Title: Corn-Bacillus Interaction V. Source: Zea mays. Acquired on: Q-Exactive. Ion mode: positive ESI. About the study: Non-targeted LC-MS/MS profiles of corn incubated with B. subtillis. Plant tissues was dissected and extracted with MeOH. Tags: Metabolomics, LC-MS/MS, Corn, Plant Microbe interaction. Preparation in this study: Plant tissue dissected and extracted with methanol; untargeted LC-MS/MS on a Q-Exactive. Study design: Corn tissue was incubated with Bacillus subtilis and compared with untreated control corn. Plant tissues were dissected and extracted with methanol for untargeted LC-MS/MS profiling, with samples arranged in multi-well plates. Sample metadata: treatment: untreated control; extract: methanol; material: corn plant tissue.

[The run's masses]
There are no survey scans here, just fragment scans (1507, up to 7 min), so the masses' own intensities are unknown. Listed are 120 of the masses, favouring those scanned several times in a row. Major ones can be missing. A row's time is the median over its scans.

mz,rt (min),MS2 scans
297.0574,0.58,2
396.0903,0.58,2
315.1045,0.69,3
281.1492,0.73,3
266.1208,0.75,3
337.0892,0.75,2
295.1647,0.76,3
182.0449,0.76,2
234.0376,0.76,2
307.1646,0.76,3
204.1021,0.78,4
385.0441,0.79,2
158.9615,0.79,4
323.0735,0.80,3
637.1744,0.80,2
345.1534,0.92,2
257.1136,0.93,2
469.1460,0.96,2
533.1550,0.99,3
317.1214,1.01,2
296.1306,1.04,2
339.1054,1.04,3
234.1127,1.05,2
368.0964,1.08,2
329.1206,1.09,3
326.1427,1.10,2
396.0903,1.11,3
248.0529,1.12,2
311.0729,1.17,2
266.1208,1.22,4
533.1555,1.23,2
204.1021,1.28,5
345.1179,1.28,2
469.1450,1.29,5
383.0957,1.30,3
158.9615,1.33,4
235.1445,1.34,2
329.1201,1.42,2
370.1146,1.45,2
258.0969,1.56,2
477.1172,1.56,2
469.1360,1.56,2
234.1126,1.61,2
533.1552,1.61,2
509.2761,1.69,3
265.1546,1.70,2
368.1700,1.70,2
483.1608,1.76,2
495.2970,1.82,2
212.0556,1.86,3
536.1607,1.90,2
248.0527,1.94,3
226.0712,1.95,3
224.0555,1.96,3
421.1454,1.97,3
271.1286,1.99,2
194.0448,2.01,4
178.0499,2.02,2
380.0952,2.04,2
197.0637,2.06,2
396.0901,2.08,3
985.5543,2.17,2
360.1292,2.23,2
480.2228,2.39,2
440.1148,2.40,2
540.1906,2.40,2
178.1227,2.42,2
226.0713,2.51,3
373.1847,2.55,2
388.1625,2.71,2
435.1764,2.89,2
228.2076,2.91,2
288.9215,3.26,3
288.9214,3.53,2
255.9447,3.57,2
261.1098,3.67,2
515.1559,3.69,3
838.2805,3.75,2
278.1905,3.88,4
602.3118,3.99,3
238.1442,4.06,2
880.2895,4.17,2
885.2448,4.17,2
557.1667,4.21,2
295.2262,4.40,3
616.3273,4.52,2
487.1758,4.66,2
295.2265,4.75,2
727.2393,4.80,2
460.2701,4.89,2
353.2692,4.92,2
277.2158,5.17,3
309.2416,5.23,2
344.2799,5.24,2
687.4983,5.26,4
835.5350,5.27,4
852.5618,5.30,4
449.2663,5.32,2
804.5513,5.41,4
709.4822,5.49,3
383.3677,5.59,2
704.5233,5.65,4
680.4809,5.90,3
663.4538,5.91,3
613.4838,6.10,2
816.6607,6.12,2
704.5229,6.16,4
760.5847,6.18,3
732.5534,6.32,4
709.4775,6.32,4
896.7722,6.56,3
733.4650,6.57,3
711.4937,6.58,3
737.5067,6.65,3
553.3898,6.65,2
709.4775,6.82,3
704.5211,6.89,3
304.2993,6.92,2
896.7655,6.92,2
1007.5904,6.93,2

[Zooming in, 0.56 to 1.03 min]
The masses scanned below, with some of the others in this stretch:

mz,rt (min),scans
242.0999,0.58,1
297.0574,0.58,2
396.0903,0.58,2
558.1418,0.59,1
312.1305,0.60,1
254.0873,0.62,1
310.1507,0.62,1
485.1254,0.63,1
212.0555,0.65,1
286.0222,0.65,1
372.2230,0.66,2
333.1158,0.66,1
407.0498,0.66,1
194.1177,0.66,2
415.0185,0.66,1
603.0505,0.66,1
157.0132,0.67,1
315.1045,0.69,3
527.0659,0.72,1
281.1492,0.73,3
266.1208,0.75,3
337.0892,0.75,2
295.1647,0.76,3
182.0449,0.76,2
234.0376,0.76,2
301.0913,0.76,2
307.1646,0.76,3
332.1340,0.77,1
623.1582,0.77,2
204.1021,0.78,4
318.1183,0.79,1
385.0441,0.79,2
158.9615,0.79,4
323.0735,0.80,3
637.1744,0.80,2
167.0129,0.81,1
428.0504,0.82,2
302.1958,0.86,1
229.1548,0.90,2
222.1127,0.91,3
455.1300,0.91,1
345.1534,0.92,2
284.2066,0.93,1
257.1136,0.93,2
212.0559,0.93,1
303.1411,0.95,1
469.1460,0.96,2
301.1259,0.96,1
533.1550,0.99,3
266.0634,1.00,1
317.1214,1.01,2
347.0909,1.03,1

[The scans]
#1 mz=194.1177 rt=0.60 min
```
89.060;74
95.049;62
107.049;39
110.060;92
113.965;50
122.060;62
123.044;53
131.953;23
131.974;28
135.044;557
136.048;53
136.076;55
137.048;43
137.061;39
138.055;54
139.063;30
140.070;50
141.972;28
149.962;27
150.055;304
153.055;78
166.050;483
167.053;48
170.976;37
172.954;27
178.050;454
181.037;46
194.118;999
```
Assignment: Ion formula probably C11H16NO2+.
Peak formulas, by exact mass: 194.118 precursor; 150.055 C8H8NO2+ (C3H8 lost); 140.070 C7H10NO2+ (C4H6 lost); 138.055 C7H8NO2+ (C4H8 lost); 136.076 C8H10NO+ (C3H6O lost); 135.044 C8H7O2+ (C3H9N lost); 123.044 C7H7O2+ (C4H9N lost); 122.060 C7H8NO+ (C4H8O lost); 110.060 C6H8NO+ (C5H8O lost); 107.049 C7H7O+ (C4H9NO lost); 95.049 C6H7O+ (C5H9NO lost)

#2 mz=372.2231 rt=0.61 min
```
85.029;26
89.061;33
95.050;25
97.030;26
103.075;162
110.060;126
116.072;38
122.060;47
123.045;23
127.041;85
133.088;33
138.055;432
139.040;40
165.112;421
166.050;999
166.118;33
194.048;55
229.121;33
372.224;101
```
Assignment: By mass alone: 138.055 C7H8NO2+, 110.060 C6H8NO+, 103.075 C5H11O2+.

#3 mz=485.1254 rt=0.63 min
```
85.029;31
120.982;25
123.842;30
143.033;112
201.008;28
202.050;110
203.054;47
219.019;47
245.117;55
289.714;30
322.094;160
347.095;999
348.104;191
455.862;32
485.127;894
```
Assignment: Ion formula probably C19H26NaO13+. Another ion of the same compound would help confirm this.
Peak formulas, by exact mass: 485.127 precursor; 347.095 C12H20NaO10+ (C7H6O3 lost); 245.117 C15H17O3+

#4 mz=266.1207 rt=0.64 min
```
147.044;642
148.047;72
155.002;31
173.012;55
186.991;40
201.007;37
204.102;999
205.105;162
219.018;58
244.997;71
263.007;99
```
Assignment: Tentative formulas, best first: C14H20NO2S+ 0.50. Top candidate: [M+H]+ of C14H19NO2S. If C14H20NO2S+: fragments: 204.102 C12H14NO2+, 147.044 C9H7O2+.

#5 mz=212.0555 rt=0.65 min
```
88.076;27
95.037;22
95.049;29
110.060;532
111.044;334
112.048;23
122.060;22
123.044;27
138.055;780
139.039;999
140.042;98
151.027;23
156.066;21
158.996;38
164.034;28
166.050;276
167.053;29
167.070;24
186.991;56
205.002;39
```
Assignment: Likely DIMBOA, COc1ccc2c(c1)OC(O)C(=O)N2O (C9H9NO5, [M+H]+).
Peak formulas, by exact mass: 166.050 C8H8NO3+ (CH2O2 lost); 139.039 C7H7O3+ (C2H3NO2 lost); 138.055 C7H8NO2+ (C2H2O3 lost); 111.044 C6H7O2+ (C3H3NO3 lost); 110.060 C6H8NO+ (C3H2O4 lost)
Structure candidates for C9H9NO5 [M+H]+, most likely first: DIMBOA, COc1ccc2c(c1)OC(O)C(=O)N2O: 0.74; 2,5-dihydroxy-7-methoxy-4H-1,4-benzoxazin-3-one, COc1cc(O)c2c(c1)OC(O)C(=O)N2: 0.03; not listed: 0.23

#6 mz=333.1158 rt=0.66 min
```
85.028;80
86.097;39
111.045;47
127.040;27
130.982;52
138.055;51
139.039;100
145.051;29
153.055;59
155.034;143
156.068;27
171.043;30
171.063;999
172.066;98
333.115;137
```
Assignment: Ion C12H22NaO9+, likely [M+Na]+ of C12H22O9; structure open.
Peak formulas, by exact mass: 333.115 precursor; 171.063 C6H12NaO4+ (C6H10O5 lost); 155.034 C7H7O4+; 153.055 C8H9O3+; 139.039 C7H7O3+; 85.028 C4H5O2+

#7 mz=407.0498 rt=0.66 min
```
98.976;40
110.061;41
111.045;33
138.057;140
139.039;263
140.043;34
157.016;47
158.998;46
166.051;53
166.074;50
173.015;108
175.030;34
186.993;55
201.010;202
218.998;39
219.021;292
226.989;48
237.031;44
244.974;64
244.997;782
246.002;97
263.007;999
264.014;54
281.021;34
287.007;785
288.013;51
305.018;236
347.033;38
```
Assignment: Mass differences fit C6H10O5 to 244.997. By mass alone: 139.039 C7H7O3+. Tentative formulas, best first: C12H15N4O10S+ 0.11.

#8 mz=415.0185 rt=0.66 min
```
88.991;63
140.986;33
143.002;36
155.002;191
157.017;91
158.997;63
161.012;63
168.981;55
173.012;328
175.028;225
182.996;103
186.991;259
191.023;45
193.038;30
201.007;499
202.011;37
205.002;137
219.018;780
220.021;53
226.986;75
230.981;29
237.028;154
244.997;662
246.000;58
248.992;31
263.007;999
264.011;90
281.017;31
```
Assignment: Likely metal adduct ion.

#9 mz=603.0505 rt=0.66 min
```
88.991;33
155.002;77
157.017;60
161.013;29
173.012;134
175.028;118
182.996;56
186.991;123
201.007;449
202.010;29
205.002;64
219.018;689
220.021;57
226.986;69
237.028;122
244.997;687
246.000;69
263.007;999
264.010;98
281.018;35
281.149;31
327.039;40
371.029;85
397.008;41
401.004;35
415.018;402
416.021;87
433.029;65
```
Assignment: Tentative formulas, best first: C24H21NaO15P+ 0.11; C19H25O18P2+ 0.09.

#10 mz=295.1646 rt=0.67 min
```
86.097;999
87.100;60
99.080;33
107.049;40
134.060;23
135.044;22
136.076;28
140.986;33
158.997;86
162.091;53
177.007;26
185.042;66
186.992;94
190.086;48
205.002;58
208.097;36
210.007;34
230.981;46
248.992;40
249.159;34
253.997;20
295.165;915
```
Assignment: [M+H]+ of C15H22N2O4; a weak lead is H-Leu-Tyr-OH, CC(C)CC(N)C(=O)NC(Cc1ccc(O)cc1)C(=O)O or something close to it. This scan alone may not settle the call.
Peak formulas, by exact mass: 295.165 precursor; 190.086 C11H12NO2+ (C4H11NO2 lost); 162.091 C10H12NO+ (C5H11NO3 lost); 86.097 C5H12N+
Structure candidates for C15H22N2O4 [M+H]+, most likely first: H-Leu-Tyr-OH, CC(C)CC(N)C(=O)NC(Cc1ccc(O)cc1)C(=O)O: 0.13; Ile-Tyr, CCC(C)C(N)C(=O)NC(Cc1ccc(O)cc1)C(=O)O: 0.09; not listed: 0.78

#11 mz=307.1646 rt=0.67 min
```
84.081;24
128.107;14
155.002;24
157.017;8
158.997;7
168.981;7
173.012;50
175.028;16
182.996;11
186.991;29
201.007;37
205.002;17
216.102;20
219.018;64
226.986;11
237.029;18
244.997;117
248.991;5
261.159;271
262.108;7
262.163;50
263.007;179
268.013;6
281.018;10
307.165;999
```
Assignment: Probably not a sample metabolite as such: calcium adduct ion, CaC10H27N4O4+.

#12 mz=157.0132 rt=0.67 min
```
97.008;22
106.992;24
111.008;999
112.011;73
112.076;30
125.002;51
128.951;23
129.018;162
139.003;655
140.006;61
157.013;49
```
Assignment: [M+H-H2O]+ of C6H6O6; a weak lead is Aconitic acid, O=C(O)C=C(CC(=O)O)C(=O)O or something close to it.
Peak formulas, by exact mass: 157.013 precursor; 129.018 C5H5O4+ (CO lost); 111.008 C5H3O3+ (CH2O2 lost)

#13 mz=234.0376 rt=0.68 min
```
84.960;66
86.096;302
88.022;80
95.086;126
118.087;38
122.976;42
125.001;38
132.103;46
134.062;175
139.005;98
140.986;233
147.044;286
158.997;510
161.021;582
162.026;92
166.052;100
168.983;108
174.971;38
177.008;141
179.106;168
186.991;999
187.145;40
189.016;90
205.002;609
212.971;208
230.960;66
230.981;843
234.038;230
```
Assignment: Composition C9H9NNaO5+; not identified further. Another ion of the same compound would help confirm this. Much of the strong signal is not assigned to this ion.

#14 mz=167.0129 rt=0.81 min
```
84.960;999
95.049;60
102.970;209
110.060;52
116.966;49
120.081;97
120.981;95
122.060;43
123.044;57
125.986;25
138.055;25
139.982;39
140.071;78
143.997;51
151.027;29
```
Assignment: Probably not a sample metabolite as such: calcium adduct ion, CaC5H7N2O2+.

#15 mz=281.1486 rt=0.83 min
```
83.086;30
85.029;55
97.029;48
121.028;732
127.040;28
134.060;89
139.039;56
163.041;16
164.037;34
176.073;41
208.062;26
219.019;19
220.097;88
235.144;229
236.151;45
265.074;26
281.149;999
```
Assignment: Ion formula probably C14H21N2O4+. This scan alone may not settle the call.
Peak formulas, by exact mass: 281.149 precursor; 235.144 C13H19N2O2+ (CH2O2 lost); 220.097 C12H14NO3+ (C2H7NO lost); 139.039 C7H7O3+ (C7H14N2O lost); 134.060 C8H8NO+ (C6H13NO3 lost); 121.028 C7H5O2+ (C7H16N2O2 lost); 97.029 C5H5O2+ (C9H16N2O2 lost); 85.029 C4H5O2+ (C10H16N2O2 lost); 83.086 C6H11+ (C8H10N2O4 lost)
Structure candidates for C14H20N2O4 [M+H]+, most likely first: CCC(C)C(N=Cc1c(CO)cnc(C)c1O)C(=O)O: 0.13; not listed: 0.87

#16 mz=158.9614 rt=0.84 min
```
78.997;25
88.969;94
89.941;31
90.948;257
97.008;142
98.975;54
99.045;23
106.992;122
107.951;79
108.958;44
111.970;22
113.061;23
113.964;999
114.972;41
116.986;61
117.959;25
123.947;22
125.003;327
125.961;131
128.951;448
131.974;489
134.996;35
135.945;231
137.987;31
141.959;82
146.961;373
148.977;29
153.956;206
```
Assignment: Likely salt cluster ion.

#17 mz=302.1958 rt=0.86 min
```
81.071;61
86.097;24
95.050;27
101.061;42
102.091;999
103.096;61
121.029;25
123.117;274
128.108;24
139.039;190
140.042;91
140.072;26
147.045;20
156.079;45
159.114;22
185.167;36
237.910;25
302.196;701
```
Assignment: [M+H]+ of C15H27NO5; best candidate, uncertain: CC1(C)CC(OC(=O)CCC(=O)O)CC(C)(C)N1CCO.
Peak formulas, by exact mass: 302.196 precursor; 139.039 C7H7O3+; 123.117 C9H15+ (C6H13NO5 lost); 102.091 C5H12NO+; 101.061 C5H9O2+; 81.071 C6H9+
Structure candidates for C15H27NO5 [M+H]+, most likely first: CC1(C)CC(OC(=O)CCC(=O)O)CC(C)(C)N1CCO: 0.62; CC1(C)CC(O)CC(C)(C)N1CCOC(=O)CCC(=O)O: 0.05; CCON1C(C)(C)CC(OC(=O)CCC(=O)O)CC1(C)C: 0.04; CC(O)N1C(C)(C)CC(OC(=O)CCC(=O)O)CC1(C)C: 0.03; not listed: 0.26

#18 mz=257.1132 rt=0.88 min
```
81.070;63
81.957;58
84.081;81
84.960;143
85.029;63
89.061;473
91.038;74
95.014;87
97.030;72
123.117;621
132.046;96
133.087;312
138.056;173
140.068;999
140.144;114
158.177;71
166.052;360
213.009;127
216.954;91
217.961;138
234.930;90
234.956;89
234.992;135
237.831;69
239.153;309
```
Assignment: Ion formula probably C11H17N2O5+. This scan alone may not settle the call.

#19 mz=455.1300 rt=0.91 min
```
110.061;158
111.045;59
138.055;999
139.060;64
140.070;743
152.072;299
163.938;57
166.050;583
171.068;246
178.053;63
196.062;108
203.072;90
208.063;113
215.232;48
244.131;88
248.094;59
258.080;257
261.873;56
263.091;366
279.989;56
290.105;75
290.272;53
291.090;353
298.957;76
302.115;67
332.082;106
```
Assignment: By mass alone: 138.055 C7H8NO2+, 111.045 C6H7O2+, 110.061 C6H8NO+.

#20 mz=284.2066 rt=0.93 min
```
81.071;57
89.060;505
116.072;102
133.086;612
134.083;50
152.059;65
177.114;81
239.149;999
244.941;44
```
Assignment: [M+NH4]+ of C12H26O6; best candidate, uncertain: 3,6,9,12,15-Pentaoxaheptadecan-1-ol, CCOCCOCCOCCOCCOCCO. Likely class: Organooxygen compounds.
Peak formulas, by exact mass: 239.149 C10H23O6+ (C2H7N lost); 133.086 C6H13O3+; 89.060 C4H9O2+; 81.071 C6H9+
Structure candidates for C12H26O6 [M+NH4]+, most likely first: 3,6,9,12,15-Pentaoxaheptadecan-1-ol, CCOCCOCCOCCOCCOCCO: 0.53; not listed: 0.47

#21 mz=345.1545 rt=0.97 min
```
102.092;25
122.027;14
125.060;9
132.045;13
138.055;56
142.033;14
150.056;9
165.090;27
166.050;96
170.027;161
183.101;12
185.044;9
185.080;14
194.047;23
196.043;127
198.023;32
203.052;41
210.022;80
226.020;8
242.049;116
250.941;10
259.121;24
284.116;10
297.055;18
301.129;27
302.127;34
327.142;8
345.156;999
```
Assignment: By mass alone: 125.060 C7H9O2+, 102.092 C5H12NO+.

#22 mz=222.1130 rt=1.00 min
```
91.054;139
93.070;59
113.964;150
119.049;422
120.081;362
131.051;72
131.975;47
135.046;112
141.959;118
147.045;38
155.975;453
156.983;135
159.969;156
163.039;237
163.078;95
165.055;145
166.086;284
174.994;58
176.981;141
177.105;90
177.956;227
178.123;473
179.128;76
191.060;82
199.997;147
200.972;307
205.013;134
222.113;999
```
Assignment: Composition C12H16NO3+; not identified further.

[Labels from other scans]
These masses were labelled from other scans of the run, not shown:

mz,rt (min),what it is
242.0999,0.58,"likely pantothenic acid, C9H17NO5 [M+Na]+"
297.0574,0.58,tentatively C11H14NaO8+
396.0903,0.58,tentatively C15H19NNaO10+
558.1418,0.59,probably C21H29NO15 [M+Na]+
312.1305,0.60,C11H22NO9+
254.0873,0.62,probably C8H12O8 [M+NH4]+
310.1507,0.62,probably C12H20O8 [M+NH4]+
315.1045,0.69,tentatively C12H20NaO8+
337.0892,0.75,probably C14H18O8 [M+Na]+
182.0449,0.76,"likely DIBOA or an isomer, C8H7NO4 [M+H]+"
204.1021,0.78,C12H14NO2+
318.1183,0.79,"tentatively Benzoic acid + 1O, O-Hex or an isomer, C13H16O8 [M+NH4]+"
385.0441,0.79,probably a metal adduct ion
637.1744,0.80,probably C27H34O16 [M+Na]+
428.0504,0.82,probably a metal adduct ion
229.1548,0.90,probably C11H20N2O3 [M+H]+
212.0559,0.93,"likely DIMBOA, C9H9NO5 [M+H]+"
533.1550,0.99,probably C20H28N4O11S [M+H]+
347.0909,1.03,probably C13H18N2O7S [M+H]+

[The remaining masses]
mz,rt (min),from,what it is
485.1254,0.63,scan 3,tentatively C19H26NaO13+
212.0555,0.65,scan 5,"likely DIMBOA, C9H9NO5 [M+H]+"
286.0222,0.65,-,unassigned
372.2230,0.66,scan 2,unassigned
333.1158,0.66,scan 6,probably C12H22O9 [M+Na]+
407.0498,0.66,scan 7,unassigned
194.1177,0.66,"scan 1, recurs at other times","tentatively C11H16NO2+ (perhaps background, or a peak's tail)"
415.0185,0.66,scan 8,probably a metal adduct ion
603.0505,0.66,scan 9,unassigned
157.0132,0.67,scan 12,"tentatively Aconitic acid or an isomer, C6H6O6 [M+H-H2O]+"
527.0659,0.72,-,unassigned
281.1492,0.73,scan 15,tentatively C14H21N2O4+
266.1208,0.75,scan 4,unassigned
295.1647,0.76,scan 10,"tentatively H-Leu-Tyr-OH or an isomer, C15H22N2O4 [M+H]+"
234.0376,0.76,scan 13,probably C9H9NNaO5+ (the spectrum may be mixed)
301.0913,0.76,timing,"probably [M+H]+ of the molecule that gives 318.1183 (tentatively Benzoic acid + 1O, O-Hex or an isomer)"
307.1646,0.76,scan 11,probably a calcium adduct ion
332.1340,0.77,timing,probably [M+NH4]+ of the molecule that gives 337.0892 (C14H18O8)
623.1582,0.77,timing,"probably [2M+Na]+ of the molecule that gives 318.1183 (tentatively Benzoic acid + 1O, O-Hex or an isomer)"
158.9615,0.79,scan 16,probably a salt cluster ion
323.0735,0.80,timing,"probably [M+Na]+ of the molecule that gives 318.1183 (tentatively Benzoic acid + 1O, O-Hex or an isomer)"
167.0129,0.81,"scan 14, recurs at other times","probably a calcium adduct ion (perhaps background, or a peak's tail)"
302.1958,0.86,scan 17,"tentatively CC1(C)CC(OC(=O)CCC(=O)O)CC(C)(C)N1CCO, C15H27NO5 [M+H]+, usually a lab contaminant"
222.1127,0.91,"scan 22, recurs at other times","probably C12H16NO3+ (perhaps background, or a peak's tail)"
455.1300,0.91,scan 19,unassigned
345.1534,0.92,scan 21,unassigned
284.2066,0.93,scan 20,"tentatively 3,6,9,12,15-Pentaoxaheptadecan-1-ol, C12H26O6 [M+NH4]+, usually a lab contaminant"
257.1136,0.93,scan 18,tentatively C11H17N2O5+
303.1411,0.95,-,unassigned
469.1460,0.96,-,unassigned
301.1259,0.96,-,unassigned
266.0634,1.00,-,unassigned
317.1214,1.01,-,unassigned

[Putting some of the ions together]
- At 0.75 min, 2 masses probably come from one molecule, C14H18O8: 337.0892 [M+Na]+ and 332.1340 [M+NH4]+.
- At 0.79 min, 4 masses probably come from one molecule, tentatively Benzoic acid + 1O, O-Hex or an isomer (C13H16O8): 318.1183 [M+NH4]+, 301.0913 [M+H]+, 323.0735 [M+Na]+ and 623.1582 [2M+Na]+.